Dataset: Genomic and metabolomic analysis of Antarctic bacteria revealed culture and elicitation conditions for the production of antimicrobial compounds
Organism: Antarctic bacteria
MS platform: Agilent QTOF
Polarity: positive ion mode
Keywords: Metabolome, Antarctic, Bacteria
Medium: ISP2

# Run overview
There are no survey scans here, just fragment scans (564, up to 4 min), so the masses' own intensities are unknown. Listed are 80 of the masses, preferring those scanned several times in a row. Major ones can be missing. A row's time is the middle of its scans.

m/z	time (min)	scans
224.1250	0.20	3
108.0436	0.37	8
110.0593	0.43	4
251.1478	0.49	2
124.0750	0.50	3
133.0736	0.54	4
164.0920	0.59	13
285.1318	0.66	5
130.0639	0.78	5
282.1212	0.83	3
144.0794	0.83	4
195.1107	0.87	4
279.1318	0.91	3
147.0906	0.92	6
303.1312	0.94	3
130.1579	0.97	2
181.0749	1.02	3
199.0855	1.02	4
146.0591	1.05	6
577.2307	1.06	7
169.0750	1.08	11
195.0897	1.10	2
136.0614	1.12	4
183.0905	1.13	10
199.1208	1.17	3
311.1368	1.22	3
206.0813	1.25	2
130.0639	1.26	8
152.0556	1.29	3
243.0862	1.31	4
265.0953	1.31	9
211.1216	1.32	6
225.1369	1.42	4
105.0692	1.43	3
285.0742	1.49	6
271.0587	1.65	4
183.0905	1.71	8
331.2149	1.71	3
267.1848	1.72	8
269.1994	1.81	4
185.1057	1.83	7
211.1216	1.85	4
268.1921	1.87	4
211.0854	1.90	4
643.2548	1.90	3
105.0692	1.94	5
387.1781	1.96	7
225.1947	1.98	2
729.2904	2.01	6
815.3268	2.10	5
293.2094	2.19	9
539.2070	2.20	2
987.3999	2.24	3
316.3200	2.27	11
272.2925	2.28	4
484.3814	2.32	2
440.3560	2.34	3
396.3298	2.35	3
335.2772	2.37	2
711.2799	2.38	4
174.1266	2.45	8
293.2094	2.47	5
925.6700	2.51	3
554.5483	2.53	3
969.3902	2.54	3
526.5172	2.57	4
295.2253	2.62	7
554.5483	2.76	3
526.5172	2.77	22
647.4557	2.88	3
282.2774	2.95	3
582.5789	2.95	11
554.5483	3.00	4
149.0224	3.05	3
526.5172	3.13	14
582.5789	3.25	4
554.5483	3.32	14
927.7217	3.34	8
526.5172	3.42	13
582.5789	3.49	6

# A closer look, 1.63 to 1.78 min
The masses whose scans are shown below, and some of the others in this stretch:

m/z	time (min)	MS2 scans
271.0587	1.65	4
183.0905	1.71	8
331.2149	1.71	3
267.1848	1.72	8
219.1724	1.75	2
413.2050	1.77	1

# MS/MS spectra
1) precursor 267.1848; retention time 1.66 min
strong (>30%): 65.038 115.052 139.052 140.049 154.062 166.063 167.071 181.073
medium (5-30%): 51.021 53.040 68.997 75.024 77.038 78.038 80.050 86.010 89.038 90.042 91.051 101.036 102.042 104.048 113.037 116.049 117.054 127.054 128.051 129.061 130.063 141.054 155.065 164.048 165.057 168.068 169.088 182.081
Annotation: Reads as calcium adduct ion (CaC14H29NO+).

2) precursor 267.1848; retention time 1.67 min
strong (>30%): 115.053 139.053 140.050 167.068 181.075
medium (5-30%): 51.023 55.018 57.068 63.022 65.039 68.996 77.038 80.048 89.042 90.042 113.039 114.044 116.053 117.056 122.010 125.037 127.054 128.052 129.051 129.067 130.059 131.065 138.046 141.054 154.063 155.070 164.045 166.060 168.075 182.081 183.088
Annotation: Reads as calcium adduct ion (CaC14H29NO+).

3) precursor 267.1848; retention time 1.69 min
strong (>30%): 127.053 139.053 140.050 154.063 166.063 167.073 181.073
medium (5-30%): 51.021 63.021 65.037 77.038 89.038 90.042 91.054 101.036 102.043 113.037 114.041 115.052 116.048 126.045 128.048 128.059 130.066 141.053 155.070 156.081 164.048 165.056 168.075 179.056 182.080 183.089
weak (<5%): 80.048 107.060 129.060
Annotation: Reads as calcium adduct ion (CaC14H29NO+).

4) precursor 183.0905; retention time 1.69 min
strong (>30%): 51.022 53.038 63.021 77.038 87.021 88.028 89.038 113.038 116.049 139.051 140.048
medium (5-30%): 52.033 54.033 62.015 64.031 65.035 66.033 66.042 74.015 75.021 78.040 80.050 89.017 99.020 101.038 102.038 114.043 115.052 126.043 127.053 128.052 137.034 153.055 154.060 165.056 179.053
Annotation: Likely formula C12H10N2 ([M+H]+, ion C12H11N2+).
Peaks: m/z 140.048 C10H6N+; m/z 127.053 C10H7+; m/z 116.049 C8H6N+; m/z 113.038 C9H5+; m/z 101.038 C8H5+; m/z 89.038 C7H5+; m/z 80.050 C5H6N+; m/z 77.038 C6H5+; m/z 66.033 C4H4N+; m/z 63.021 C5H3+; m/z 54.033 C3H4N+; m/z 53.038 C4H5+; m/z 51.022 C4H3+

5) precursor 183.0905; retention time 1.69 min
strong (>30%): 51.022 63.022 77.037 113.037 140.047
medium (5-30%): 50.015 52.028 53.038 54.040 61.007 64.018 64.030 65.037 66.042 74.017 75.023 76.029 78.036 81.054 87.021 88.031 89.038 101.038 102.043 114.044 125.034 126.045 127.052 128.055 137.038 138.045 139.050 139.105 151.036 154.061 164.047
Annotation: Likely formula C12H10N2 ([M+H]+, ion C12H11N2+).
Possible structures for C12H10N2 [M+H]+ (probability): 5,10-dihydrophenazine, c1ccc2c(c1)Nc1ccccc1N2, p=0.07; 9H-carbazol-3-amine, Nc1ccc2[nH]c3ccccc3c2c1, p=0.05; other, p=0.88
Peaks: m/z 113.037 C9H5+; m/z 101.038 C8H5+; m/z 89.038 C7H5+; m/z 77.037 C6H5+; m/z 65.037 C5H5+; m/z 64.018 C4H2N+; m/z 63.022 C5H3+; m/z 53.038 C4H5+; m/z 51.022 C4H3+

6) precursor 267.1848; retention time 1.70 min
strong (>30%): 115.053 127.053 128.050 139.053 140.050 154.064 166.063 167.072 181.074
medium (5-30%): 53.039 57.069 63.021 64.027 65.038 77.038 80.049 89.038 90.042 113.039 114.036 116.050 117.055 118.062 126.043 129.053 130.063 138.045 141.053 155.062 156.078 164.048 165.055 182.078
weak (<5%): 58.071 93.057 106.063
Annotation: Reads as calcium adduct ion (CaC14H29NO+).

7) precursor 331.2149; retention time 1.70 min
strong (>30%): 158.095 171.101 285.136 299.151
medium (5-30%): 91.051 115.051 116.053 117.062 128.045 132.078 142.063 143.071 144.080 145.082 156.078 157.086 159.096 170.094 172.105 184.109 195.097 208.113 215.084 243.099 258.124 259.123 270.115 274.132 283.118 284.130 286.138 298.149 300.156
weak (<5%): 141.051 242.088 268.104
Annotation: Ion formula probably C23H27N2+. This scan alone may not settle the call. Some main peaks are unassigned, so the spectrum may be mixed.

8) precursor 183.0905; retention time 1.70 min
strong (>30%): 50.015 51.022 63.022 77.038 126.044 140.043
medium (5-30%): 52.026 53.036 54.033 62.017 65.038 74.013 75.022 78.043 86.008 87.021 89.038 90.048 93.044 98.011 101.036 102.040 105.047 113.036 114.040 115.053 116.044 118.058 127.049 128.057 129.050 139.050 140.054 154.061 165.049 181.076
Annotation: Likely formula C12H10N2 ([M+H]+, ion C12H11N2+).
Peaks: m/z 115.053 C9H7+; m/z 93.044 C5H5N2+; m/z 89.038 C7H5+; m/z 77.038 C6H5+; m/z 65.038 C5H5+; m/z 63.022 C5H3+; m/z 54.033 C3H4N+; m/z 51.022 C4H3+

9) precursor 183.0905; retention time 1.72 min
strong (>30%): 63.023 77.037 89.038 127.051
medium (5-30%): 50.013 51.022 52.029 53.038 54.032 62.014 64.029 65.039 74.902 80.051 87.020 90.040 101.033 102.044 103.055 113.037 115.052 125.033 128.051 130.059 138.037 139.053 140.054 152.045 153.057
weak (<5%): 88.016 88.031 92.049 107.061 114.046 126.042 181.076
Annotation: Likely formula C12H10N2 ([M+H]+, ion C12H11N2+).
Possible structures for C12H10N2 [M+H]+ (probability): 5,10-dihydrophenazine, c1ccc2c(c1)Nc1ccccc1N2, p=0.23; other, p=0.77
Peaks: m/z 139.053 C11H7+; m/z 113.037 C9H5+; m/z 103.055 C8H7+; m/z 92.049 C6H6N+; m/z 89.038 C7H5+; m/z 80.051 C5H6N+; m/z 77.037 C6H5+; m/z 65.039 C5H5+; m/z 63.023 C5H3+; m/z 53.038 C4H5+; m/z 51.022 C4H3+

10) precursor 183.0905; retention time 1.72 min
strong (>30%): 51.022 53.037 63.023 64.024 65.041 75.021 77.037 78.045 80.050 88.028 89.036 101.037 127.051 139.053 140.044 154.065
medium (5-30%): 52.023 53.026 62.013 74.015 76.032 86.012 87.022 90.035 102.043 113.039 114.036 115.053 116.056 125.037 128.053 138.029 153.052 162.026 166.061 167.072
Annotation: Ion formula C12H11N2+; adduct and structure open. This scan alone may not settle the call. Some main peaks are unassigned, so the spectrum may be mixed.

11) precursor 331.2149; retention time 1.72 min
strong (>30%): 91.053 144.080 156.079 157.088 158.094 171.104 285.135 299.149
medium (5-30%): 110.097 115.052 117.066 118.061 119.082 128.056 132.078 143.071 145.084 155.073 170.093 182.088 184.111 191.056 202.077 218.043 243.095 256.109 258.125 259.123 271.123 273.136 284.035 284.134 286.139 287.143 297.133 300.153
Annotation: Ion formula probably C23H27N2+. Some main peaks are unassigned, so the spectrum may be mixed.

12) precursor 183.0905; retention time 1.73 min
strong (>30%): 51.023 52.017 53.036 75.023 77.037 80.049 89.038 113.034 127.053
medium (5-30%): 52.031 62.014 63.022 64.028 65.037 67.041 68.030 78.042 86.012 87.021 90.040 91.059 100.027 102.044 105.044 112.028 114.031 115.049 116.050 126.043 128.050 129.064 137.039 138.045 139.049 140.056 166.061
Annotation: Likely formula C12H10N2 ([M+H]+, ion C12H11N2+). This scan alone may not settle the call.
Possible structures for C12H10N2 [M+H]+ (probability): 5,10-dihydrophenazine, c1ccc2c(c1)Nc1ccccc1N2, p=0.07; 9H-carbazol-3-amine, Nc1ccc2[nH]c3ccccc3c2c1, p=0.05; other, p=0.88
Peaks: m/z 128.050 C9H6N+; m/z 127.053 C10H7+; m/z 116.050 C8H6N+; m/z 105.044 C6H5N2+; m/z 89.038 C7H5+; m/z 80.049 C5H6N+; m/z 65.037 C5H5+; m/z 63.022 C5H3+; m/z 52.017 C3H2N+; m/z 51.023 C4H3+

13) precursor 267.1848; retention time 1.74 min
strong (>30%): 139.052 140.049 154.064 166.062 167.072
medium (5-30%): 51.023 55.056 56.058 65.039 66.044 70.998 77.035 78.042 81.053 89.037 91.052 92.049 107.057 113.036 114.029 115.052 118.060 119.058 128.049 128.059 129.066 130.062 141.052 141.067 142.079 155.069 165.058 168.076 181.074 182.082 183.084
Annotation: Reads as calcium adduct ion (CaC14H29NO+).

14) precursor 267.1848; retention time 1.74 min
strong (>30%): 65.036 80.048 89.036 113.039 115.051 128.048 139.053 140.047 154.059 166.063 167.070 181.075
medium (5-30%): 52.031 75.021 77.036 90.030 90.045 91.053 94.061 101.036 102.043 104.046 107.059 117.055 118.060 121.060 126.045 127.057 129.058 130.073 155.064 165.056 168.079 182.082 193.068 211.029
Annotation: Reads as calcium adduct ion (CaC14H29NO+).

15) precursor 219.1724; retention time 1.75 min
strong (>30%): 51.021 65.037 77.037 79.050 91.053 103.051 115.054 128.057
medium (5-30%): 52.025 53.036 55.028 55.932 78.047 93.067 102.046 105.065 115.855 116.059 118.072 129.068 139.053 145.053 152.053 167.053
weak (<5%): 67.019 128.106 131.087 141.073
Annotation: Ion formula C15H23O+; adduct and structure open. This scan alone may not settle the call.
Peaks: m/z 115.054 C9H7+; m/z 91.053 C7H7+; m/z 77.037 C6H5+; m/z 65.037 C5H5+

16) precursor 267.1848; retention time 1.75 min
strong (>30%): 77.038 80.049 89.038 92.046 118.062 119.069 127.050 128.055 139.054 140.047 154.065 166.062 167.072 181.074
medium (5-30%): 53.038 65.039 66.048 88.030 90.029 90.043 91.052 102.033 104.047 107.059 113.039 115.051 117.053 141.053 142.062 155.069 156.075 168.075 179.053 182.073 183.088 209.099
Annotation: Reads as calcium adduct ion (CaC14H29NO+).

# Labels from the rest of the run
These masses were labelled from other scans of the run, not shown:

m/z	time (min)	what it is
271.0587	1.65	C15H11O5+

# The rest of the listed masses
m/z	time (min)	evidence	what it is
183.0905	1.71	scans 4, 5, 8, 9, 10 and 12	probably C12H10N2 [M+H]+
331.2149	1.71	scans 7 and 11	tentatively C23H27N2+ (the spectrum may be mixed)
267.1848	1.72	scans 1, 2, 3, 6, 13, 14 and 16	probably a calcium adduct ion
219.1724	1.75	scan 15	probably C15H23O+
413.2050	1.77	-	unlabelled